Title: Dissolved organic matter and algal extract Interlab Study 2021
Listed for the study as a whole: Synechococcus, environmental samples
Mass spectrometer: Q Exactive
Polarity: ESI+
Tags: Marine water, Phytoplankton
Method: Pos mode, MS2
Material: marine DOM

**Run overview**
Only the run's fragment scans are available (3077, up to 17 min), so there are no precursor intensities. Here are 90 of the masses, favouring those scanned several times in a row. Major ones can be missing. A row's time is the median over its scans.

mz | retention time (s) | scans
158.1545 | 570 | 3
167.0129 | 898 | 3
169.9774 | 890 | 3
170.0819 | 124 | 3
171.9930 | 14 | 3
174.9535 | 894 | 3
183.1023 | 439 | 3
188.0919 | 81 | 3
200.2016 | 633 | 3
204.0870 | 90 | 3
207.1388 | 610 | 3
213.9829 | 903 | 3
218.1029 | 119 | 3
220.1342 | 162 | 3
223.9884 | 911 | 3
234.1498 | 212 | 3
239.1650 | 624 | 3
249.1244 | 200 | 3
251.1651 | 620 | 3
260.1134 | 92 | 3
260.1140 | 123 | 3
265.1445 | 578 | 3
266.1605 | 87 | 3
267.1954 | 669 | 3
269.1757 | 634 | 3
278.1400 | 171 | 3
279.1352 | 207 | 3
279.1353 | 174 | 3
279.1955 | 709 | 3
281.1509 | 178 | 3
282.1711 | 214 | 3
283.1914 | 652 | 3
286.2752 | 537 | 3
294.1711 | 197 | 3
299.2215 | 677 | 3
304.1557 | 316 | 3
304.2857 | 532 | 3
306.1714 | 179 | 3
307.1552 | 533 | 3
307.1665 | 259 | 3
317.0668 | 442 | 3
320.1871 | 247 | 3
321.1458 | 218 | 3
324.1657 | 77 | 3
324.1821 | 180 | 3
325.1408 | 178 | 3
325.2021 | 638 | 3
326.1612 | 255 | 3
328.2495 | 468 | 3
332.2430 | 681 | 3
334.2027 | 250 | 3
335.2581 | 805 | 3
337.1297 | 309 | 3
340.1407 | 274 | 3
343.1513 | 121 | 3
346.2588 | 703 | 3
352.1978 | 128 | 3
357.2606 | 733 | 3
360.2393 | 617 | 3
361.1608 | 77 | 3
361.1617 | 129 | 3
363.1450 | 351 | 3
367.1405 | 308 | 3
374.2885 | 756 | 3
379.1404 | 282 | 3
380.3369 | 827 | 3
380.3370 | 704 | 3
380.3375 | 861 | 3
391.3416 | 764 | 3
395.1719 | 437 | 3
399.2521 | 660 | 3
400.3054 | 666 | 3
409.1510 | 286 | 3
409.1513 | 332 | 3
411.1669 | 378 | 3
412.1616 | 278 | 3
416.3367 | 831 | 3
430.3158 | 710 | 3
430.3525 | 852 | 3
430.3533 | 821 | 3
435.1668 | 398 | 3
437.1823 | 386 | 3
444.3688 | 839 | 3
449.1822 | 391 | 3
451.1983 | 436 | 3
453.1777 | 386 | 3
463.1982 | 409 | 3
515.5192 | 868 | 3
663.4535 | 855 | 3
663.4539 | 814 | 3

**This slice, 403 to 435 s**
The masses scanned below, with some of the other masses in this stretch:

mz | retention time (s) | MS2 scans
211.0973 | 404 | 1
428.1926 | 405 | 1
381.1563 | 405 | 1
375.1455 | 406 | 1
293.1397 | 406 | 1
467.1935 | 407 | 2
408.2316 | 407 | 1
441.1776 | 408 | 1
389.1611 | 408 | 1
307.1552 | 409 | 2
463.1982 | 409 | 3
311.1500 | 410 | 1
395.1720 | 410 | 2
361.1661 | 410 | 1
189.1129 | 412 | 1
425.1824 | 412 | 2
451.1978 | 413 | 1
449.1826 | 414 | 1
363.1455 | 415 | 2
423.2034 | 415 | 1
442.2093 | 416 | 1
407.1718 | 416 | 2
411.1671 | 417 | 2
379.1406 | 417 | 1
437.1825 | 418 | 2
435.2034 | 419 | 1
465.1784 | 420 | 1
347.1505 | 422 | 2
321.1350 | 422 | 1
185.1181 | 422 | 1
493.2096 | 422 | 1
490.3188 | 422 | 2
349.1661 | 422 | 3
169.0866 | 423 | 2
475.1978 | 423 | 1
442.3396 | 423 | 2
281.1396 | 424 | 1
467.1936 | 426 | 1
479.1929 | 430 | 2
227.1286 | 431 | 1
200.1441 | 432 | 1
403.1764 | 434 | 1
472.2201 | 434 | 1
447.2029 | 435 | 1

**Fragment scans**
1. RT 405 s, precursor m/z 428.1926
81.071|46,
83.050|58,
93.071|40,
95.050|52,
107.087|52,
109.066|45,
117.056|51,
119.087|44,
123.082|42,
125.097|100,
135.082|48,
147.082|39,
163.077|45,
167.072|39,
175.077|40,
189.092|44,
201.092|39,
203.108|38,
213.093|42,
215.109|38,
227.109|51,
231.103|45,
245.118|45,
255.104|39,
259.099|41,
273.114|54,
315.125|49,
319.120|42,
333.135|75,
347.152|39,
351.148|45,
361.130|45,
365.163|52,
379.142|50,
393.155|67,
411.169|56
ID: Probably not a sample metabolite as such: calcium adduct ion, CaC14H34N3O9+. Estimated probability 0.55.

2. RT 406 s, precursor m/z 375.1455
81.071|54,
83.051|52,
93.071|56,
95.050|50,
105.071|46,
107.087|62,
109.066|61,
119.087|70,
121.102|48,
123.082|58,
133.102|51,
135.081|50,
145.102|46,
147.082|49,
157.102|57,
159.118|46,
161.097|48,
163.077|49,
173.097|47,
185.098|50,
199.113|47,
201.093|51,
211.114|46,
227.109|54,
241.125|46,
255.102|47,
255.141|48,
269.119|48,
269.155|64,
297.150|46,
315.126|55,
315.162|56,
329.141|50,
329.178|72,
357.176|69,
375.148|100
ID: Losses from the precursor: CH2O2 to 329.141, C2H4O2 to 315.126, C6H8O6 to 199.113. Fragments: 269.155 C18H21O2+, 157.102 C12H13+, 119.087 C9H11+, 109.066 C7H9O+, 107.087 C8H11+, 93.071 C7H9+. Likely formula C20H22O7 ([M+H]+, ion C20H23O7+). Estimated probability 0.82.

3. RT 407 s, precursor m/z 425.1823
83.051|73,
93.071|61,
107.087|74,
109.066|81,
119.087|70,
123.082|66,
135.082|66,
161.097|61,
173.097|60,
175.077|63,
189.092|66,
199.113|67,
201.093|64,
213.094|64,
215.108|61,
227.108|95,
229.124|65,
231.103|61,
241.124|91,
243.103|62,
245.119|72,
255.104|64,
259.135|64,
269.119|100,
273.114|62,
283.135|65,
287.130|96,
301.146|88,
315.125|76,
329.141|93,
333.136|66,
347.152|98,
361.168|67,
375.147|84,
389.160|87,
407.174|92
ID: Losses from the precursor: H2O to 407.174, CH2O2 + H2O to 361.168, C6H12O6 to 245.119. Assigned product ions: 347.152 C19H23O6+, 287.130 C17H19O4+. Composition C21H29O9+; not identified further. Estimated probability 1.00.

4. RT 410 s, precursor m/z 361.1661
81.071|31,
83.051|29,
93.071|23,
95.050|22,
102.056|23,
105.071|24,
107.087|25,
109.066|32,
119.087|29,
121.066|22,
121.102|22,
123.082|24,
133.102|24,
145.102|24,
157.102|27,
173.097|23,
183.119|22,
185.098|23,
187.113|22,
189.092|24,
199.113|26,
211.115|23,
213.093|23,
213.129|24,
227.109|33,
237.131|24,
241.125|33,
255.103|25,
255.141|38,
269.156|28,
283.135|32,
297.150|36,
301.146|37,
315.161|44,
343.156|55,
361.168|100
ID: Losses from the precursor: H2O to 343.156, CH2O2 to 315.161, C2H4O2 to 301.146, CH2O2 + H2O to 297.150. Assigned product ions: 343.156 C20H23O5+, 315.161 C19H23O4+, 255.141 C17H19O2+. Likely formula C20H24O6 ([M+H]+, ion C20H25O6+). Estimated probability 0.85.

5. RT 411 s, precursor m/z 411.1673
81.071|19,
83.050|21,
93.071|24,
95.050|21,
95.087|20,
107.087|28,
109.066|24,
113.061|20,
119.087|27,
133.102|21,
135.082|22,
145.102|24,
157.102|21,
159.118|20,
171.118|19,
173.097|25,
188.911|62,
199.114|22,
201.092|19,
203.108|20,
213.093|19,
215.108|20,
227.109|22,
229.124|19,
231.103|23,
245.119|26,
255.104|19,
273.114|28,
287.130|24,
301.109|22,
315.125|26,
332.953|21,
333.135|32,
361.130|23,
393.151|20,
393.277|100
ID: Losses from the precursor: C6H12O6 to 231.103. Assigned product ions: 333.135 C18H21O6+, 273.114 C16H17O4+. Likely formula C20H26O9 ([M+H]+, ion C20H27O9+). Estimated probability 0.87.

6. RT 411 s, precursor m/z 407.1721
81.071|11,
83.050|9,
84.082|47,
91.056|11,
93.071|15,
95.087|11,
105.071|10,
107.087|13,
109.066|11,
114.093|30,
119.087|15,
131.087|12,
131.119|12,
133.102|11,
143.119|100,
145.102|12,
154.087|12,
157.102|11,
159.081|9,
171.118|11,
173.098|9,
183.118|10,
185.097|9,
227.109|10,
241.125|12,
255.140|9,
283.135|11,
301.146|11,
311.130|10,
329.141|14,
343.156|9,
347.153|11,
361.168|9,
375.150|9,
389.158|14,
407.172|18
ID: Losses from the precursor: C2H4O2 to 347.153. Small ions: 119.087 C9H11+, 114.093 C6H12NO+, 107.087 C8H11+, 93.071 C7H9+, 84.082 C5H10N+. Ranked ion formulas (unconfirmed): C22H23N4O4+, score 0.26.

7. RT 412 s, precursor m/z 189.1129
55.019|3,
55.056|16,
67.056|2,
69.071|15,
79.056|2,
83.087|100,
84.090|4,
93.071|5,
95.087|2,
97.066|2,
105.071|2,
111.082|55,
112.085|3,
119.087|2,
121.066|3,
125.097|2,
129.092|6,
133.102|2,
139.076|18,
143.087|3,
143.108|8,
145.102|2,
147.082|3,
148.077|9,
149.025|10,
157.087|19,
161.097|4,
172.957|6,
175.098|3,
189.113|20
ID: Losses from the precursor: CH4O to 157.087. Peaks explained: 157.087 C8H13O3+, 139.076 C8H11O2+, 111.082 C7H11O+, 83.087 C6H11+, 69.071 C5H9+, 55.056 C4H7+. Likely formula C9H16O4 ([M+H]+, ion C9H17O4+). Estimated probability 0.97.
Possible structures for C9H16O4 [M+H]+ (probability): Suberic acid monomethyl ester, COC(=O)CCCCCCC(=O)O, p=0.08; Azelaic acid, O=C(O)CCCCCCCC(=O)O, p=0.04; none of these, p=0.88

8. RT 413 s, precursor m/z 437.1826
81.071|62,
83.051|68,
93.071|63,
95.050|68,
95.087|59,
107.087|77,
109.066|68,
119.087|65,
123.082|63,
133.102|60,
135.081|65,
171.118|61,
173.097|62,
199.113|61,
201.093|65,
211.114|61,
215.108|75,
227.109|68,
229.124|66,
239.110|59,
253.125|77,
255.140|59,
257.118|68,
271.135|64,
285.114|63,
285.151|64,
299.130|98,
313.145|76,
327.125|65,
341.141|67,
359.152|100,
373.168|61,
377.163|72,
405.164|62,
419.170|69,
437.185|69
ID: Losses from the precursor: C2H4O2 to 377.163, CH2O2 + H2O to 373.168, C6H12O6 to 257.118. Fragment formulas: 359.152 C20H23O6+, 299.130 C18H19O4+. Likely formula C22H28O9 ([M+H]+, ion C22H29O9+). Estimated probability 0.82.

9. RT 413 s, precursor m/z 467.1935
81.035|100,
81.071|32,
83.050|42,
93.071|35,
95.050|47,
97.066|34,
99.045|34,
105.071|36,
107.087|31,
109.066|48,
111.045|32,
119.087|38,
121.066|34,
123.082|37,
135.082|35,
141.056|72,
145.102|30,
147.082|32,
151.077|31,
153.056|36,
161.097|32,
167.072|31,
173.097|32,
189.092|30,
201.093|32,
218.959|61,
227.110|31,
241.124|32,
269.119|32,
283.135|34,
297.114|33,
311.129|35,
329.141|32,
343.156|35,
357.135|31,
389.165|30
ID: Peaks explained: 141.056 C7H9O3+, 109.066 C7H9O+, 81.035 C5H5O+. Likely formula C23H30O10 ([M+H]+, ion C23H31O10+). Estimated probability 0.83.

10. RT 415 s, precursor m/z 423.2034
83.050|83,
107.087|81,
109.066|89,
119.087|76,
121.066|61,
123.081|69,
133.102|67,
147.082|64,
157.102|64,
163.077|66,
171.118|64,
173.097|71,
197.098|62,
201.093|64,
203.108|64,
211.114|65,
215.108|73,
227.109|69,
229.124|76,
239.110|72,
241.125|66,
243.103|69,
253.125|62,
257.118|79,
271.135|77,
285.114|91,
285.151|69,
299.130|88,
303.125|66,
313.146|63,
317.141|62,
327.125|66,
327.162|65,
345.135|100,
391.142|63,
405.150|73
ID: Fragment formulas: 345.135 C19H21O6+, 271.135 C17H19O3+, 257.118 C16H17O3+, 109.066 C7H9O+, 107.087 C8H11+, 83.050 C5H7O+. Likely formula C22H30O8 ([M+H]+, ion C22H31O8+). Estimated probability 0.89.

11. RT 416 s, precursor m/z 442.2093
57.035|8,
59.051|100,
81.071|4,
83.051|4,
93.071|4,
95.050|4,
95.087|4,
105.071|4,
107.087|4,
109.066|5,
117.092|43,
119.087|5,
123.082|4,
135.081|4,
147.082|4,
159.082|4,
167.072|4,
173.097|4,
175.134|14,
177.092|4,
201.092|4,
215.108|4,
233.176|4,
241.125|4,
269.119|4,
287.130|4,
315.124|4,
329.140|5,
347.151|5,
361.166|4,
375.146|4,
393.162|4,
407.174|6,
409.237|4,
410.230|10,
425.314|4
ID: Tentative composition C21H32NO9+. Another ion of the same compound would help confirm this. Estimated probability 0.88.

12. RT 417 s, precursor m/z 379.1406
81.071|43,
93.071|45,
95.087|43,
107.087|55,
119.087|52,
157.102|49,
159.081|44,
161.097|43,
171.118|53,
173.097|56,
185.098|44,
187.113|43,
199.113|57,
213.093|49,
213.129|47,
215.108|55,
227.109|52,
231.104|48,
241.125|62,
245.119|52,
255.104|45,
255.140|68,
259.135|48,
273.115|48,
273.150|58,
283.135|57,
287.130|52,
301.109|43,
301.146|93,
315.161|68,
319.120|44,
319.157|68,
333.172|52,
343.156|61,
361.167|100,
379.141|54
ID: Probably not a sample metabolite as such: calcium adduct ion, CaC14H26N3O5Na+. Estimated probability 0.53.

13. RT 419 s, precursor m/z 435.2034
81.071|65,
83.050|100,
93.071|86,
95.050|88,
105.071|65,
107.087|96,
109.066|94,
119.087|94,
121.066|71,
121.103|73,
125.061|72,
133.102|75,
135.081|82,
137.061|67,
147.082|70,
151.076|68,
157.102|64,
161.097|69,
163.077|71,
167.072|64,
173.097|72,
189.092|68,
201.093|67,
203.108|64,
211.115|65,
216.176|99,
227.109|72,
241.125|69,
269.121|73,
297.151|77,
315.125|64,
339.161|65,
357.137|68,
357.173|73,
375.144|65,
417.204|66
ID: Assigned ions: 107.087 C8H11+, 83.050 C5H7O+. Likely formula C23H30O8 ([M+H]+, ion C23H31O8+). Estimated probability 0.84.

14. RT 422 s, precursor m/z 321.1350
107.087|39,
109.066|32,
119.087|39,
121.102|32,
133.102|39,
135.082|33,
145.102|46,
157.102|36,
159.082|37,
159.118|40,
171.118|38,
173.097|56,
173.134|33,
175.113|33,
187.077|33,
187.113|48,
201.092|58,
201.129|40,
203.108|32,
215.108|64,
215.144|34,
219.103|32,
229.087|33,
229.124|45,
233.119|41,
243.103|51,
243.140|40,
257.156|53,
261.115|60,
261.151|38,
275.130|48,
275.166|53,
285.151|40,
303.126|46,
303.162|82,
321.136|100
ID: Losses from the precursor: H2O to 303.126, CH2O2 to 275.130, C2H4O2 to 261.115, C6H10O5 to 159.082. Likely formula C17H20O6 ([M+H]+, ion C17H21O6+). Estimated probability 0.77.

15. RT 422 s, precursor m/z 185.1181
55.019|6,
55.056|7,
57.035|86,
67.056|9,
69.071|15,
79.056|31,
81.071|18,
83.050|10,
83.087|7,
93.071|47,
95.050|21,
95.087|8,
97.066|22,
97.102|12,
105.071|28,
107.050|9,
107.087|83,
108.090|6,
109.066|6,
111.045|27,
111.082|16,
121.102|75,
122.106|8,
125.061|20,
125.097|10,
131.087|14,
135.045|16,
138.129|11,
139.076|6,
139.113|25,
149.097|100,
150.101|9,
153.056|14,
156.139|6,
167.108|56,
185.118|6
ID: Losses from the precursor: H2O to 167.108, 2 H2O to 149.097, CH2O2 to 139.113, 3 H2O to 131.087. Assigned product ions: 149.097 C10H13O+, 57.035 C3H5O+. Likely formula C10H16O3 ([M+H]+, ion C10H17O3+). Estimated probability 0.82.

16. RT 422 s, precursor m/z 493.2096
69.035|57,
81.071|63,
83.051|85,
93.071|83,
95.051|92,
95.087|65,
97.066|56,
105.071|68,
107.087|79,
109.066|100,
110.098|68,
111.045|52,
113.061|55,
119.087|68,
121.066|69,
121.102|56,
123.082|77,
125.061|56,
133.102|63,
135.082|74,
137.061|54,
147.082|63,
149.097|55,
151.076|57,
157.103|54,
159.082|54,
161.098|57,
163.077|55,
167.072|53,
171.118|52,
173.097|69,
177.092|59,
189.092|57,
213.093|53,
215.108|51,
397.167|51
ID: Fragment formulas: 109.066 C7H9O+, 95.051 C6H7O+, 93.071 C7H9+, 83.051 C5H7O+. Likely formula C25H32O10 ([M+H]+, ion C25H33O10+). Estimated probability 0.81.

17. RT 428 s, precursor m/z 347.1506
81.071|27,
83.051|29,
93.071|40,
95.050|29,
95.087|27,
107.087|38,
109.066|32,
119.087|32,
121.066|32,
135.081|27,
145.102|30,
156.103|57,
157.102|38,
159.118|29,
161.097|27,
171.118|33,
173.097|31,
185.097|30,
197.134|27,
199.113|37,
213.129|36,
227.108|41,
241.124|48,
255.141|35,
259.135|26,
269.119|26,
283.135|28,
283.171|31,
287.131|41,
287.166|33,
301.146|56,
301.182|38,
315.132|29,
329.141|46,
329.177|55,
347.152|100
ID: Losses from the precursor: H2O to 329.141, CH2O2 to 301.146, C2H4O2 to 287.131, C6H8O6 to 171.118. Fragments: 329.141 C19H21O5+, 301.146 C18H21O4+, 287.131 C17H19O4+, 241.124 C16H17O2+, 227.108 C15H15O2+, 93.071 C7H9+. Likely formula C19H22O6 ([M+H]+, ion C19H23O6+). Estimated probability 0.89.

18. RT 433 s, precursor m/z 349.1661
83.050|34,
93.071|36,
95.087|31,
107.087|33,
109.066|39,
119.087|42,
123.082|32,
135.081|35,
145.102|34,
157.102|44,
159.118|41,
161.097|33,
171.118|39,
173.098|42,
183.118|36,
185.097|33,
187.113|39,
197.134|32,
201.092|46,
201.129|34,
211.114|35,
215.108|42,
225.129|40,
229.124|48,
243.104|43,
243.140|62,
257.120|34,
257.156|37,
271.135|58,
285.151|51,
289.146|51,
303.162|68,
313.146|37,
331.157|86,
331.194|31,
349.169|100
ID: Assigned product ions: 331.157 C19H23O5+, 303.162 C18H23O4+. Composition C19H25O6+; not identified further. Estimated probability 1.00.

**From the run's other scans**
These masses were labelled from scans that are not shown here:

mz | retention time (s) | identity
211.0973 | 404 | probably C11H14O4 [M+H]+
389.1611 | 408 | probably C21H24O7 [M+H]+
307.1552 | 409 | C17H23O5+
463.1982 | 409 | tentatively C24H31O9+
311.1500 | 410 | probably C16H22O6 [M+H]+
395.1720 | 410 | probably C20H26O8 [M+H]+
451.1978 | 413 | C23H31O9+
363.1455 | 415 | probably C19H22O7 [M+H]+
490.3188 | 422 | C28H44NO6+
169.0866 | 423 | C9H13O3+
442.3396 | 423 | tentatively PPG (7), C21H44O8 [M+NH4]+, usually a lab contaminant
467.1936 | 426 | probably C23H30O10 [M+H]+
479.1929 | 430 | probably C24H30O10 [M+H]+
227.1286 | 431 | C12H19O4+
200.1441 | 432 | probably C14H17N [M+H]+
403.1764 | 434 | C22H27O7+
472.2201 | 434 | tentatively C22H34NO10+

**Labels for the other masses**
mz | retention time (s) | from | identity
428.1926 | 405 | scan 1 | probably a calcium adduct ion
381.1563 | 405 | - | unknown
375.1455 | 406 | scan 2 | probably C20H22O7 [M+H]+
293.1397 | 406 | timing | probably [M+H-H2O]+ of the molecule that gives 311.1500 (C16H22O6)
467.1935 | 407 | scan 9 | probably C23H30O10 [M+H]+
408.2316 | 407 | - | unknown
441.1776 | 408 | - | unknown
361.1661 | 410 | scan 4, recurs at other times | probably C20H24O6 [M+H]+ (perhaps background, or a peak's tail)
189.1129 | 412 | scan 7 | probably C9H16O4 [M+H]+
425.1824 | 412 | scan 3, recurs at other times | C21H29O9+ (perhaps background, or a peak's tail)
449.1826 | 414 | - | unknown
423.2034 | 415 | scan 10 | probably C22H30O8 [M+H]+
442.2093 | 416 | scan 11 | tentatively C21H32NO9+
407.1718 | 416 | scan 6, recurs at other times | unknown (perhaps background, or a peak's tail)
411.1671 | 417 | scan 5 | probably C20H26O9 [M+H]+
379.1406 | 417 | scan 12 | probably a calcium adduct ion
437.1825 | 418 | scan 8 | probably C22H28O9 [M+H]+
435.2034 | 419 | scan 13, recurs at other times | probably C23H30O8 [M+H]+ (perhaps background, or a peak's tail)
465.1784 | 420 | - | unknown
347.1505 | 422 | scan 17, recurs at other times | probably C19H22O6 [M+H]+ (perhaps background, or a peak's tail)
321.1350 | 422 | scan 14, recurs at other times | probably C17H20O6 [M+H]+ (perhaps background, or a peak's tail)
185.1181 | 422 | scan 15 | probably C10H16O3 [M+H]+
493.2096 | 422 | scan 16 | probably C25H32O10 [M+H]+
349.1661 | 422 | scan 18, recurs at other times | C19H25O6+ (perhaps background, or a peak's tail)
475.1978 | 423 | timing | probably [M+H-H2O]+ of the molecule that gives 493.2096 (C25H32O10)
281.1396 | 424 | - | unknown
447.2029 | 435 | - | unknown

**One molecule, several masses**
- At 410 s, 2 masses probably come from one molecule, C16H22O6: 311.1500 [M+H]+ and 293.1397 [M+H-H2O]+.
- At 422 s, 2 masses probably come from one molecule, C25H32O10: 493.2096 [M+H]+ and 475.1978 [M+H-H2O]+.